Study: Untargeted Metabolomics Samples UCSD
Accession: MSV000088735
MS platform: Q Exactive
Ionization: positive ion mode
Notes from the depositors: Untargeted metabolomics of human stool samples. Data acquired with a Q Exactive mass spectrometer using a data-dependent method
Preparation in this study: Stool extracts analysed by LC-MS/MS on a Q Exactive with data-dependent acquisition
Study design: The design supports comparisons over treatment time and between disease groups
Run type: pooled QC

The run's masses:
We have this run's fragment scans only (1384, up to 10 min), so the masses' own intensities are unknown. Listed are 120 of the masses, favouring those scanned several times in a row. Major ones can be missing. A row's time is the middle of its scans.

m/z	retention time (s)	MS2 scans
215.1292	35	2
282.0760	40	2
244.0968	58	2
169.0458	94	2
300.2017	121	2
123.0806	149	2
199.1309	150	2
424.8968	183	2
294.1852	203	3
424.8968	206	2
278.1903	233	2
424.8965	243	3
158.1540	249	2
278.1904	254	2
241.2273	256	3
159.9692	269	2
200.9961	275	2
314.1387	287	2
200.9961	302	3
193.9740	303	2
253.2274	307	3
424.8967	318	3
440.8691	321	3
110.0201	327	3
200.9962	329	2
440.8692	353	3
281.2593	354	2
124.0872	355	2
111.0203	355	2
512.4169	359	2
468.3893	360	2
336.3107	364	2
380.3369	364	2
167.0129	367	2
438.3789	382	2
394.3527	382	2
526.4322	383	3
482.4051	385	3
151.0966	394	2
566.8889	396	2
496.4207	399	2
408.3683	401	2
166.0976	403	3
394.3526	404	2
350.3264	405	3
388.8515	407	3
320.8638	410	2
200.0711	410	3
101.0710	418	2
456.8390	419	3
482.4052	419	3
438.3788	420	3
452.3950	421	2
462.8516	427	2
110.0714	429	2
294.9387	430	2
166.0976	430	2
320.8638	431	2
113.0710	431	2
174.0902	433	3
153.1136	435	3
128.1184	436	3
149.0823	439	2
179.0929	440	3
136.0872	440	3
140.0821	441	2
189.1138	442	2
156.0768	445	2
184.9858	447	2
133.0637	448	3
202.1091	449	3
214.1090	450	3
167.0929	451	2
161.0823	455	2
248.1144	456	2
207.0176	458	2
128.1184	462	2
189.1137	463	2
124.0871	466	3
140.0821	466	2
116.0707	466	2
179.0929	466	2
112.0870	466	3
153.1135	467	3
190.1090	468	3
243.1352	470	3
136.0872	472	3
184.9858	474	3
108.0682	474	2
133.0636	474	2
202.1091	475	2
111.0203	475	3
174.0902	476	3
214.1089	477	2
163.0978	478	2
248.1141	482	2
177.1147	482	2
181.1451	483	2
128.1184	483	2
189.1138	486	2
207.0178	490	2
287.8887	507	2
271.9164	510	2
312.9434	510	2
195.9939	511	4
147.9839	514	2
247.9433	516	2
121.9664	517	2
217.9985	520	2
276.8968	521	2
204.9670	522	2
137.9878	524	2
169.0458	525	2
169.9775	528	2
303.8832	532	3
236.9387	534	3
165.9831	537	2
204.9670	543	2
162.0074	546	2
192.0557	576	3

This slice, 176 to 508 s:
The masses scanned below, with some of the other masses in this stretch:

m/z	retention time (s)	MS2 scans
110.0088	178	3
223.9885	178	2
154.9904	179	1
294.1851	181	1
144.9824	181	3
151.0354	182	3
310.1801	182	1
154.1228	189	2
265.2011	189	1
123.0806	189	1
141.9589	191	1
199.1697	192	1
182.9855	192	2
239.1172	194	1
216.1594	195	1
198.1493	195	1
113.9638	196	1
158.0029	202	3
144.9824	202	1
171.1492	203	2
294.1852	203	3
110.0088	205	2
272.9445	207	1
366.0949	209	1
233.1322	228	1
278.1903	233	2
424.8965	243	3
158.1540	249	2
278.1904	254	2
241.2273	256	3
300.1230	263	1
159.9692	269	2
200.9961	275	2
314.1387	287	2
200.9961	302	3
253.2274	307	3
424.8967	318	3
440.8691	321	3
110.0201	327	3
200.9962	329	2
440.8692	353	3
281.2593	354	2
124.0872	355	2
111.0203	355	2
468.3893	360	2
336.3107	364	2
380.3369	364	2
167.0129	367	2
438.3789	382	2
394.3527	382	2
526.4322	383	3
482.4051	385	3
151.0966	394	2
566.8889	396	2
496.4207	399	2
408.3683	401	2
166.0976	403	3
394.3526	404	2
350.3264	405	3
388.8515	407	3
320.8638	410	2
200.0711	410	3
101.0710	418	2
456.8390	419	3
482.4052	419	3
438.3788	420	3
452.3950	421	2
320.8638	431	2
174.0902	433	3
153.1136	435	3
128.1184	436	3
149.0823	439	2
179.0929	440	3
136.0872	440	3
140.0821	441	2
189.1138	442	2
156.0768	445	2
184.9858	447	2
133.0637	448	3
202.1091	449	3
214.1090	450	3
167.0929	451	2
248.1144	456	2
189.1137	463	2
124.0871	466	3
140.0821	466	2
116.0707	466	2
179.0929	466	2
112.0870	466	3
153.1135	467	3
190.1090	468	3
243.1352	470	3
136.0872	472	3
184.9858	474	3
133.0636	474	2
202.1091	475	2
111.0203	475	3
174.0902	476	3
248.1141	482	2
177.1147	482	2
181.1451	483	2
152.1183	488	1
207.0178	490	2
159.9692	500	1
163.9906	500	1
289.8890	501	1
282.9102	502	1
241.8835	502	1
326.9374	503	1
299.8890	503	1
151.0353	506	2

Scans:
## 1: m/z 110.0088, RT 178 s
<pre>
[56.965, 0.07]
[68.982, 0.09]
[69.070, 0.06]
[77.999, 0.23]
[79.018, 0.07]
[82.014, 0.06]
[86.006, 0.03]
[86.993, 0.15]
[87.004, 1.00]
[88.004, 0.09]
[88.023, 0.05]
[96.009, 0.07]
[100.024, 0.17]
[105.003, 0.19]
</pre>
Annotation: Probably not a sample metabolite as such: magnesium adduct ion, MgC3H4NO2+. Confidence 0.94.

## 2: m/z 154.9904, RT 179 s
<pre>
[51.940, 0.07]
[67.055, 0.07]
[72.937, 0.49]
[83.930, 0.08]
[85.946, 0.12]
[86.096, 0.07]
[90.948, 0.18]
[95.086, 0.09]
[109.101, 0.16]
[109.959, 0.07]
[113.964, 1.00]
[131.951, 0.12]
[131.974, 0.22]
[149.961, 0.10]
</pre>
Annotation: Reads as inorganic or metal-containing ion. Confidence 0.80.

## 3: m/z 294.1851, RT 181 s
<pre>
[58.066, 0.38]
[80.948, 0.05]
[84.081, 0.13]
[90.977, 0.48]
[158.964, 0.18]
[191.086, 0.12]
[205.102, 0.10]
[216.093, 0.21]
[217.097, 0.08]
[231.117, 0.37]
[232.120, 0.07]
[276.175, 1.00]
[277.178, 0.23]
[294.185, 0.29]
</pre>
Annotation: [M+H]+ of C20H23NO, probably E-10-Hydroxyamitriptyline, CN(C)CCC=C1c2ccccc2CC(O)c2ccccc21. Confidence 0.71. Likely class: Dibenzocycloheptenes.
Possible structures for C20H23NO [M+H]+ (probability): 0.71 E-10-Hydroxyamitriptyline, CN(C)CCC=C1c2ccccc2CC(O)c2ccccc21; 0.05 CN(C)CCCC1(O)c2ccccc2C=Cc2ccccc21; 0.24 something else
Peaks: 58.066 C3H8N+ dimethyliminium; 84.081 C5H10N+; 191.086 C15H11+; 205.102 C16H13+; 216.093 C17H12+•; 231.117 C18H15+; 276.175 C20H22N+; 294.185 precursor

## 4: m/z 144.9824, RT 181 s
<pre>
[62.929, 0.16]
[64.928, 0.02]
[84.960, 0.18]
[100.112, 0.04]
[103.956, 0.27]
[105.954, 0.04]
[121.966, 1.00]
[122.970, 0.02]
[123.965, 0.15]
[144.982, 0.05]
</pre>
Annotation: Reads as inorganic or metal-containing ion. Confidence 0.80.

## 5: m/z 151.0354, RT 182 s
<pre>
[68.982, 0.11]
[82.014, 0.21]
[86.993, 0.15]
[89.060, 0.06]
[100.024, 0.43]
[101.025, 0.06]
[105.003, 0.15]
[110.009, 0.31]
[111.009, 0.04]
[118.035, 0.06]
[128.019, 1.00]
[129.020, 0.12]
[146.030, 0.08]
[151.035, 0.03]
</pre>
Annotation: Probably not a sample metabolite as such: magnesium adduct ion, MgC5H7N2O2+. Confidence 0.79.

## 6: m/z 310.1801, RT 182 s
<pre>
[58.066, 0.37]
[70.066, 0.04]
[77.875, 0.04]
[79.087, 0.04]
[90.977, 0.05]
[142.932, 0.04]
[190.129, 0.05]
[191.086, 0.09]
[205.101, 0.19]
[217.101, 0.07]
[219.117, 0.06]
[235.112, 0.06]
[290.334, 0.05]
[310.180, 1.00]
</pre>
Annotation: Composition C20H24NO2+; not identified further. Confidence 1.00.
Peaks: 58.066 C3H8N+; 70.066 C4H8N+; 191.086 C15H11+; 205.101 C16H13+; 217.101 C17H13+; 219.117 C17H15+; 235.112 C17H15O+; 310.180 precursor

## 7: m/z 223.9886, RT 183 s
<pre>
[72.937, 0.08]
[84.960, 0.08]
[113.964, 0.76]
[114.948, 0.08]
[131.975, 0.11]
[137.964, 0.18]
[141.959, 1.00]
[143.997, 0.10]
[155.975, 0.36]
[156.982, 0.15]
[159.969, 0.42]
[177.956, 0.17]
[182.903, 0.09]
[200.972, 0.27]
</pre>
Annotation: Reads as inorganic or metal-containing ion. Confidence 0.80.

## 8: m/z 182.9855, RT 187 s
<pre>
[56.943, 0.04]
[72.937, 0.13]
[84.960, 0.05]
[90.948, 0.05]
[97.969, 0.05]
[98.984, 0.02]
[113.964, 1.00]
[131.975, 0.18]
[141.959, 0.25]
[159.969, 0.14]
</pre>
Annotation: Reads as inorganic or metal-containing ion. Confidence 0.80.

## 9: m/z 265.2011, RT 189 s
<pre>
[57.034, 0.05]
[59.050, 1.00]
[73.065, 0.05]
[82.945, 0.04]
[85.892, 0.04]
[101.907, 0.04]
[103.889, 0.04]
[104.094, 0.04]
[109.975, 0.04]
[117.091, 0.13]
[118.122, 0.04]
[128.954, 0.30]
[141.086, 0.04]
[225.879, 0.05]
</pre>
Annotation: Formula candidates: C13H29O5+ 0.69. If right, neutral C13H28O5, [M+H]+. If C13H29O5+: assigned ions: 117.091 C6H13O2+, 73.065 C4H9O+, 59.050 C3H7O+, 57.034 C3H5O+.

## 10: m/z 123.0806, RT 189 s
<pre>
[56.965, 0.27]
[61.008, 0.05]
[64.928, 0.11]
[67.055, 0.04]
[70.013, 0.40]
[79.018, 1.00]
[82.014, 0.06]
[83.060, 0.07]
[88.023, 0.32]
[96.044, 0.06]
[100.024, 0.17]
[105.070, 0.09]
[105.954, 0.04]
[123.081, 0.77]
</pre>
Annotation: Ion C8H11O+, likely [M+H]+ of C8H10O; structure open.

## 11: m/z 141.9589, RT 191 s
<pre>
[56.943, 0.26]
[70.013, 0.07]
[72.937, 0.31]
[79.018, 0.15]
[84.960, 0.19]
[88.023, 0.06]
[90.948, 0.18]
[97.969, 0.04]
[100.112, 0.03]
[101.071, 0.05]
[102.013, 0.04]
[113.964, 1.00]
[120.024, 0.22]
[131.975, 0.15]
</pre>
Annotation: Reads as inorganic or metal-containing ion. Confidence 0.80.

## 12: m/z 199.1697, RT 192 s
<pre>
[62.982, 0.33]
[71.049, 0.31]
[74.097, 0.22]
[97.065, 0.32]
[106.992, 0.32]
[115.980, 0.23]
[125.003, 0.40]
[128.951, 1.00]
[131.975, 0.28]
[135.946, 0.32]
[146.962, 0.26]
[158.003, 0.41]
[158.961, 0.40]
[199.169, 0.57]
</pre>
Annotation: Ion C12H23O2+, likely [M+H]+ of C12H22O2; structure open. Some main peaks are unassigned, so the spectrum may be mixed.

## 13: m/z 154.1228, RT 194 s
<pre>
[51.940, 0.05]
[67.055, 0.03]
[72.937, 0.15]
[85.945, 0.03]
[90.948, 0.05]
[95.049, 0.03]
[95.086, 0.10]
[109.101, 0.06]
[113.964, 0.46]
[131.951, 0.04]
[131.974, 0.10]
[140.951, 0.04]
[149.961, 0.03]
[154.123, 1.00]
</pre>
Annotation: Reads as inorganic or metal-containing ion. Confidence 0.80.

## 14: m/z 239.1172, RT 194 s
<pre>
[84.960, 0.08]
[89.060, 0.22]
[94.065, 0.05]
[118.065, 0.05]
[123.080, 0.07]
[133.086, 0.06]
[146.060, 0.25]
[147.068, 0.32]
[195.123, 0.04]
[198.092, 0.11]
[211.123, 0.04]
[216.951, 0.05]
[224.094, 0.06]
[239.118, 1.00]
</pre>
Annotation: Composition C15H15N2O+; not identified further. A better scan would help confirm this. Confidence 0.91.
Peaks: 94.065 C6H8N+; 118.065 C8H8N+; 123.080 C8H11O+; 146.060 C9H8NO+; 147.068 C9H9NO+•; 198.092 C13H12NO+; 211.123 C14H15N2+; 224.094 C14H12N2O+•; 239.118 precursor

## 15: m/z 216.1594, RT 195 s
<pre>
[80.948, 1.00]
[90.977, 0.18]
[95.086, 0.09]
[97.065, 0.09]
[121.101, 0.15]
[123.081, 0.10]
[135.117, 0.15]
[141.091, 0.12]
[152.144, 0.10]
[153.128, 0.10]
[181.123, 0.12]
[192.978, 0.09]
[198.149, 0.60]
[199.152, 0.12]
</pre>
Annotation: Composition C11H22NO3+; not identified further. Some main peaks are unassigned, so the spectrum may be mixed.

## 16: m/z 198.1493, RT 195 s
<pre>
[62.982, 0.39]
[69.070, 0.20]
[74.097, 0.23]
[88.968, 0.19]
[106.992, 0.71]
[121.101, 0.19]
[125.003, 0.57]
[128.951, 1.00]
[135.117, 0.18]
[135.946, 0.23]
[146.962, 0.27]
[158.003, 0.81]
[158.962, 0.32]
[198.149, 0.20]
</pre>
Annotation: Best ion formula, uncertain: C11H20NO2+. Another ion of the same compound would help confirm this. Some main peaks are unassigned, so the spectrum may be mixed.

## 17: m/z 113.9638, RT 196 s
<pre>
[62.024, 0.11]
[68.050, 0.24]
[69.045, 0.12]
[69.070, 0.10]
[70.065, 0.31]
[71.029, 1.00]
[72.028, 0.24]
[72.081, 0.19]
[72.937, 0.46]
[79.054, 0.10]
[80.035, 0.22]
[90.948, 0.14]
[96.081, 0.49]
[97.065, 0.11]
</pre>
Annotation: No confident match or formula.

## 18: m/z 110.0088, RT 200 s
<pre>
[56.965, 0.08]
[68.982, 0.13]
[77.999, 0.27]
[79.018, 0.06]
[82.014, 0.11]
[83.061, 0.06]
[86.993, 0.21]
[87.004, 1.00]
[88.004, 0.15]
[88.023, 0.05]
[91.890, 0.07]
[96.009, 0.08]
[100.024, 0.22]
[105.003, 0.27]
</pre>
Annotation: Probably not a sample metabolite as such: magnesium adduct ion, MgC3H4NO2+. Confidence 0.94.

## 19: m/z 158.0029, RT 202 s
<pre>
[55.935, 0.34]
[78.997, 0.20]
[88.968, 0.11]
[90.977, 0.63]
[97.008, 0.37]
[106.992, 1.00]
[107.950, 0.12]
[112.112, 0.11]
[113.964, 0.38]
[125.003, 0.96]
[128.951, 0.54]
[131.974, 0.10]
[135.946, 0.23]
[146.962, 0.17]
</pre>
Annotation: Not annotated.

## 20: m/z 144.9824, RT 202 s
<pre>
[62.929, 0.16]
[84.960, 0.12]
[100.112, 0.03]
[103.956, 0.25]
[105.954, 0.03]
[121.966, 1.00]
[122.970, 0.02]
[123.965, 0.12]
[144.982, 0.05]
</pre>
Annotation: Reads as inorganic or metal-containing ion. Confidence 0.80.

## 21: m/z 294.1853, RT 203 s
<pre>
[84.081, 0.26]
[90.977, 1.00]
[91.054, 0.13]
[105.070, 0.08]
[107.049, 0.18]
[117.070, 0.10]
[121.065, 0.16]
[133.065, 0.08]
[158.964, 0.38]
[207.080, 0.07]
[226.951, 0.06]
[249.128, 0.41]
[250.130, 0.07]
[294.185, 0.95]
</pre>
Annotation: Ion C20H24NO+, likely [M+H]+ of C20H23NO; structure open.

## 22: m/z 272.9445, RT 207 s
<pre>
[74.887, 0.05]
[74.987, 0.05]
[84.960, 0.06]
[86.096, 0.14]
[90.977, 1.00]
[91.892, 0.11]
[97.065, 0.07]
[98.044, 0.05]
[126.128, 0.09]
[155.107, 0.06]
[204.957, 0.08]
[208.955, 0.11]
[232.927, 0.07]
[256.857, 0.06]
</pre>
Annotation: Reads as inorganic or metal-containing ion. Confidence 0.80.

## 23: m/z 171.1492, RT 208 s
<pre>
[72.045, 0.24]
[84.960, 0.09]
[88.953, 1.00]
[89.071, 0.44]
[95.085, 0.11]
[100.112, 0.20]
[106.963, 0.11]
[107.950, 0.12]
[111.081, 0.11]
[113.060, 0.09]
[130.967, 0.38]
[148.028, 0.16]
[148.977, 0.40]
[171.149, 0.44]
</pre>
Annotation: Best ion formula, uncertain: C9H19N2O+. Some main peaks are unassigned, so the spectrum may be mixed.

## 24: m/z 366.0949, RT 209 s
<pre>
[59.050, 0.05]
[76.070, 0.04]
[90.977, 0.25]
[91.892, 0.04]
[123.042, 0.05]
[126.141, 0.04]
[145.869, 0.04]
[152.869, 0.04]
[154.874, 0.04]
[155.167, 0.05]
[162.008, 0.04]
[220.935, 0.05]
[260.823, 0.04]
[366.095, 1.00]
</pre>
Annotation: Best ion formula, uncertain: C18H17NNaO6+. Another ion of the same compound would help confirm this.

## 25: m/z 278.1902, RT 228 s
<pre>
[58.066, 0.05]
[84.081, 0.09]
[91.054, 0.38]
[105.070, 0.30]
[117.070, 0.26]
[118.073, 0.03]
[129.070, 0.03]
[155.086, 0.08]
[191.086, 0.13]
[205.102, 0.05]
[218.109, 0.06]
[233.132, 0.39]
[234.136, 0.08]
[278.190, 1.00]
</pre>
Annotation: Level 2: Amitriptyline | C20H23N | [M+H]+ | CN(C)CCC=C1c2ccccc2CCc2ccccc21.
Peaks: 58.066 C3H8N+ dimethyliminium; 84.081 C5H10N+; 91.054 C7H7+ benzyl/tropylium; 105.070 C8H9+; 117.070 C9H9+; 129.070 C10H9+; 155.086 C12H11+; 191.086 C15H11+; 205.102 C16H13+ (*C=C1c2ccccc2CCc2ccccc21); 218.109 C17H14+•; 233.132 C18H17+; 278.190 precursor

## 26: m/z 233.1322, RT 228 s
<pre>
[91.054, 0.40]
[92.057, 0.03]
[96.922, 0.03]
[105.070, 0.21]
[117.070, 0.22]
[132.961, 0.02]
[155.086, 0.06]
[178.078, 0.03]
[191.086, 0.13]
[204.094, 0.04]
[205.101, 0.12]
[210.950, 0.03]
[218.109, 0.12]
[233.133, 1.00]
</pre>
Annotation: Composition C18H17+; not identified further. Confidence 1.00.
Peaks: 91.054 C7H7+; 105.070 C8H9+; 117.070 C9H9+; 155.086 C12H11+; 191.086 C15H11+; 204.094 C16H12+•; 205.101 C16H13+; 218.109 C17H14+•; 233.133 precursor

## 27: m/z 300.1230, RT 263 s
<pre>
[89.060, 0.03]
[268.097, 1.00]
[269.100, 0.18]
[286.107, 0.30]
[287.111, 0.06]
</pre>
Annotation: Ion C17H18NO4+, likely [M+H]+ of C17H17NO4; structure open. Confidence 0.98.
Possible structures for C17H17NO4 [M+H]+ (probability): 0.20 COC(=O)c1cc2cc3c4c(c2oc1=O)CCCN4CCC3 (in silico); 0.80 something else
Peaks: 268.097 C16H14NO3+; 286.107 C16H16NO4+

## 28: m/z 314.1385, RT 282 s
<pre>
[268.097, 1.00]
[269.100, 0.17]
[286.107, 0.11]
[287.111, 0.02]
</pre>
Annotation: C18H19NO4, seen as [M+H]+; assigned to Coumarin 314, CCOC(=O)c1cc2cc3c4c(c2oc1=O)CCCN4CCC3. Confidence 0.96.
Possible structures for C18H19NO4 [M+H]+ (probability): 0.96 Coumarin 314, CCOC(=O)c1cc2cc3c4c(c2oc1=O)CCCN4CCC3; 0.04 something else
Peaks: 268.097 C16H14NO3+; 286.107 C16H16NO4+

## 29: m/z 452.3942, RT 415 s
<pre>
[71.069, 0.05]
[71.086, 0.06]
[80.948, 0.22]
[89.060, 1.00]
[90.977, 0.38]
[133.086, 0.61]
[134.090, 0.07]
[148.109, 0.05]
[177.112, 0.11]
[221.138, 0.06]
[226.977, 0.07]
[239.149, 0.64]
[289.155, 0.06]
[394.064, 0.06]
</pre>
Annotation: Ion C24H54NO6+, likely [M+NH4]+ of C24H50O6; structure open. Confidence 0.93.
Possible structures for C24H50O6 [M+NH4]+ (probability): 0.44 CCCCCCCCCCCCCCOCCOCCOCCOCCOCCO; 0.56 something else
Peaks: 71.086 C5H11+; 239.149 C10H23O6+

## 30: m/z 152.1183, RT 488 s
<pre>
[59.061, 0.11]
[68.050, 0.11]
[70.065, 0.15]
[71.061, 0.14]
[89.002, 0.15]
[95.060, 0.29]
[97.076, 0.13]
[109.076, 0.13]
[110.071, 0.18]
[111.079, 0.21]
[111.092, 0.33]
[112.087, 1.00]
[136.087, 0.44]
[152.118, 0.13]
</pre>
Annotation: Composition C8H14N3+; not identified further. Confidence 1.00.
Peaks: 59.061 C2H7N2+; 68.050 C4H6N+; 70.065 C4H8N+; 71.061 C3H7N2+; 95.060 C5H7N2+; 97.076 C5H9N2+; 109.076 C6H9N2+; 110.071 C5H8N3+; 111.092 C6H11N2+; 112.087 C5H10N3+; 136.087 C7H10N3+; 152.118 precursor

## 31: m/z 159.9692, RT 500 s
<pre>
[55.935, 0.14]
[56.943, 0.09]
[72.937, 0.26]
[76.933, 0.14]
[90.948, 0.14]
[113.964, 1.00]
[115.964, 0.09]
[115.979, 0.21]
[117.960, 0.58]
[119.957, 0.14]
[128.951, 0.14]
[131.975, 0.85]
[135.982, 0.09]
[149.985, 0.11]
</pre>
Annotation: Reads as inorganic or metal-containing ion. Confidence 0.80.

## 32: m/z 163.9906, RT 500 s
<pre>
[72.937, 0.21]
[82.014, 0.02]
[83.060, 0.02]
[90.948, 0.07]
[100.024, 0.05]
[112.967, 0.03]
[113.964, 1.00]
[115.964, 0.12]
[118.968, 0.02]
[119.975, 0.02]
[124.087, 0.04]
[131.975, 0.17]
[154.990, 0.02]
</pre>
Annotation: Reads as inorganic or metal-containing ion. Confidence 0.80.

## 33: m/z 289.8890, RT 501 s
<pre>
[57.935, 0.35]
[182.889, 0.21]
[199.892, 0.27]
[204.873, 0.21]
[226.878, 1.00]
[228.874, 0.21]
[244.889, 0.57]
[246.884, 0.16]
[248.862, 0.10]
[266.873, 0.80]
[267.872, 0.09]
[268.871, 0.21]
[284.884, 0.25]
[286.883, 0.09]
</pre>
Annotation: Reads as inorganic or metal-containing ion. Confidence 0.80.

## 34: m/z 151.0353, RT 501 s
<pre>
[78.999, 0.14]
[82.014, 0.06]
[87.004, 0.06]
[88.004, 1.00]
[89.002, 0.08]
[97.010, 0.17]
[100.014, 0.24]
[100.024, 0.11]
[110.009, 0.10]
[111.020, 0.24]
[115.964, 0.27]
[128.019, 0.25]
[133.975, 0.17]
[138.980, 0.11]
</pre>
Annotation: Probably not a sample metabolite as such: magnesium adduct ion, MgC5H7N2O2+. A better scan would help confirm this. Confidence 0.77.

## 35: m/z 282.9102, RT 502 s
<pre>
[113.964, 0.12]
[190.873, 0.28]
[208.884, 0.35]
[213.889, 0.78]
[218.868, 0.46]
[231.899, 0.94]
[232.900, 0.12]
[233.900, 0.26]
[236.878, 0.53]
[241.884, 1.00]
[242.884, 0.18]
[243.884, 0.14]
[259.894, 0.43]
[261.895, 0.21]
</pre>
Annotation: Reads as inorganic or metal-containing ion. Confidence 0.80.

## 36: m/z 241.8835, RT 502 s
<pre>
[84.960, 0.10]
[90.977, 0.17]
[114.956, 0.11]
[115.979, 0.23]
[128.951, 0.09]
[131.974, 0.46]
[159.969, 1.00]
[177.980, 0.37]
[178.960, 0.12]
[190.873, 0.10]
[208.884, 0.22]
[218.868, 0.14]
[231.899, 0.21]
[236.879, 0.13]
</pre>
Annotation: Reads as inorganic or metal-containing ion. Confidence 0.80.

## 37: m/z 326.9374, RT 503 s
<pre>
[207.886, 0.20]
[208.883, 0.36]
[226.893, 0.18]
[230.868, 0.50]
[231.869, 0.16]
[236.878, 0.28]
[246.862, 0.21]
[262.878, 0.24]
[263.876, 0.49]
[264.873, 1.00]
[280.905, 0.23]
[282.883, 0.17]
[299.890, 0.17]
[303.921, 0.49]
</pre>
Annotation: Reads as inorganic or metal-containing ion. Confidence 0.80.

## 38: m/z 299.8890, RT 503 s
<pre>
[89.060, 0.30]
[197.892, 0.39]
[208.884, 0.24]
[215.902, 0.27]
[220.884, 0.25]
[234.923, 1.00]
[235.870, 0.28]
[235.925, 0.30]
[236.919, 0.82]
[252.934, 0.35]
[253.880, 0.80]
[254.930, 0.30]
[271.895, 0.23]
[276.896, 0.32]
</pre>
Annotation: Reads as inorganic or metal-containing ion. Confidence 0.80.

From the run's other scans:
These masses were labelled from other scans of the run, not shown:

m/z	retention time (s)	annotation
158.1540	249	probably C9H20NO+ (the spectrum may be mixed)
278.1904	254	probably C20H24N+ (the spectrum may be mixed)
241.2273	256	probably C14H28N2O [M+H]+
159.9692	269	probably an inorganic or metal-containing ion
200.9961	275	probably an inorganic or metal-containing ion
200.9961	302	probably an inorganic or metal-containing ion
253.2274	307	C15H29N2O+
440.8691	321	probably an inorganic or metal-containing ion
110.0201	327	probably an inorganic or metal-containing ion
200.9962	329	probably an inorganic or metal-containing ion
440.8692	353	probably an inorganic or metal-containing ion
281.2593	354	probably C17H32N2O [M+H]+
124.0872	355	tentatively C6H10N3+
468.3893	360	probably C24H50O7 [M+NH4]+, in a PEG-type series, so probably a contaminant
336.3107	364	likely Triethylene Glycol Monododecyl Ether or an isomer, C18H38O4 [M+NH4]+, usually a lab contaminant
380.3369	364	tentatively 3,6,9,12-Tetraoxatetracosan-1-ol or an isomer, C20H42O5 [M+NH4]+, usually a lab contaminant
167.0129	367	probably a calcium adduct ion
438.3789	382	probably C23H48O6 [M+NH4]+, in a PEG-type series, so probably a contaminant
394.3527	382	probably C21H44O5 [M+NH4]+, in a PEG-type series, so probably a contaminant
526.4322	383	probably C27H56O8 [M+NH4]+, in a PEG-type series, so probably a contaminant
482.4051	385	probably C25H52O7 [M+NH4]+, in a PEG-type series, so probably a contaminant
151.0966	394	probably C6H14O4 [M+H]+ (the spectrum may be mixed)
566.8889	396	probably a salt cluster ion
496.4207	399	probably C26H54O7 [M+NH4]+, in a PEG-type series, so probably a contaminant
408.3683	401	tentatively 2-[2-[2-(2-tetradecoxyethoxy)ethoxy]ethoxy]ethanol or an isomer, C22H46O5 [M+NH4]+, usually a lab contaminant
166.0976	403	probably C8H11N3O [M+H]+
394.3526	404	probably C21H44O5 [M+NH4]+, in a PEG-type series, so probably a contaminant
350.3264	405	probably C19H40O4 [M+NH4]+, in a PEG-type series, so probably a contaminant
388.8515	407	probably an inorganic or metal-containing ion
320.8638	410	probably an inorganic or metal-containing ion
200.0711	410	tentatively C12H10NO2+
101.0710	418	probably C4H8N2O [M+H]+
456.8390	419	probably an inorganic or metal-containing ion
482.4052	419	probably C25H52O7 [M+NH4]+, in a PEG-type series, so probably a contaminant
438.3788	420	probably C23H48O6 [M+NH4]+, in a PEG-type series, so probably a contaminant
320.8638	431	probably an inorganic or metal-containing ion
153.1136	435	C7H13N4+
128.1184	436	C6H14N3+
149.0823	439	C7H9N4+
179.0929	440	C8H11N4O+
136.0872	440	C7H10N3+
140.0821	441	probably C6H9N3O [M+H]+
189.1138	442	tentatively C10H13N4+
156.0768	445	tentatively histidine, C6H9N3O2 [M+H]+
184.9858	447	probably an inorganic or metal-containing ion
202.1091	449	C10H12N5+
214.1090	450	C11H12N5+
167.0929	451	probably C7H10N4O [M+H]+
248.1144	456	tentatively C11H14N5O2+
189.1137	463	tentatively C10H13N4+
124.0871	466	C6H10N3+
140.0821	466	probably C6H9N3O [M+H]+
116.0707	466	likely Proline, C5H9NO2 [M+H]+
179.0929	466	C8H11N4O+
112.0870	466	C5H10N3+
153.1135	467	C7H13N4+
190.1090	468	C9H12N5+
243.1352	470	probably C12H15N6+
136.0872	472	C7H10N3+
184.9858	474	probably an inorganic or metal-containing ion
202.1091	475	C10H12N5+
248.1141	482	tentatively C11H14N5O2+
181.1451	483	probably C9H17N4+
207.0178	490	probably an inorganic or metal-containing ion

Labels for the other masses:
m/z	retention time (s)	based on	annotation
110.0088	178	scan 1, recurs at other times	probably a magnesium adduct ion (perhaps background, or a peak's tail)
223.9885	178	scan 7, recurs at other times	probably an inorganic or metal-containing ion (perhaps background, or a peak's tail)
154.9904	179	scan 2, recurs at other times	probably an inorganic or metal-containing ion (perhaps background, or a peak's tail)
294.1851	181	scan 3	likely E-10-Hydroxyamitriptyline, C20H23NO [M+H]+
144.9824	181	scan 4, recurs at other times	probably an inorganic or metal-containing ion (perhaps background, or a peak's tail)
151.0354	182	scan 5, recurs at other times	probably a magnesium adduct ion (perhaps background, or a peak's tail)
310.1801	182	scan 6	C20H24NO2+
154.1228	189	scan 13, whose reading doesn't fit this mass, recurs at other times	unknown (perhaps background, or a peak's tail)
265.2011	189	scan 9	unknown
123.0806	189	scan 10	probably C8H10O [M+H]+
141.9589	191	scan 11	probably an inorganic or metal-containing ion
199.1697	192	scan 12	probably C12H22O2 [M+H]+ (the spectrum may be mixed)
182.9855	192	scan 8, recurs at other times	probably an inorganic or metal-containing ion (perhaps background, or a peak's tail)
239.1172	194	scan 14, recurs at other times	probably C15H15N2O+ (perhaps background, or a peak's tail)
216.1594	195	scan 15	probably C11H22NO3+ (the spectrum may be mixed)
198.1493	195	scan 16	tentatively C11H20NO2+ (the spectrum may be mixed)
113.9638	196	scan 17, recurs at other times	unknown (perhaps background, or a peak's tail)
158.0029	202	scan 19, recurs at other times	unknown (perhaps background, or a peak's tail)
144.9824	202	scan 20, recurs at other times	probably an inorganic or metal-containing ion (perhaps background, or a peak's tail)
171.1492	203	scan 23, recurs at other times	tentatively C9H19N2O+ (the spectrum may be mixed) (perhaps background, or a peak's tail)
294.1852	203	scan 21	probably C20H23NO [M+H]+
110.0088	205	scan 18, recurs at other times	probably a magnesium adduct ion (perhaps background, or a peak's tail)
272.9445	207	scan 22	probably an inorganic or metal-containing ion
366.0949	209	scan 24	tentatively C18H17NNaO6+
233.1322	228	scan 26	C18H17+
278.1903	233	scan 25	putatively Amitriptyline, C20H23N [M+H]+
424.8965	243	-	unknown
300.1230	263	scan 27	probably C17H17NO4 [M+H]+
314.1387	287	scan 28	Coumarin 314, C18H19NO4 [M+H]+, usually a lab contaminant
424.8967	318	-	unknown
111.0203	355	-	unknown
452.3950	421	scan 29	probably C24H50O6 [M+NH4]+, in a PEG-type series, so probably a contaminant
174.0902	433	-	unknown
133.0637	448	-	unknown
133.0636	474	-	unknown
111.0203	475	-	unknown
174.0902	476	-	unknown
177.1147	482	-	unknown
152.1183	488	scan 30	C8H14N3+
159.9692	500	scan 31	probably an inorganic or metal-containing ion
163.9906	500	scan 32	probably an inorganic or metal-containing ion
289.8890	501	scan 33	probably an inorganic or metal-containing ion
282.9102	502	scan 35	probably an inorganic or metal-containing ion
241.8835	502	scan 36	probably an inorganic or metal-containing ion
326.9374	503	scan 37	probably an inorganic or metal-containing ion
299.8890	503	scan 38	probably an inorganic or metal-containing ion
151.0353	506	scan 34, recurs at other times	probably a magnesium adduct ion (perhaps background, or a peak's tail)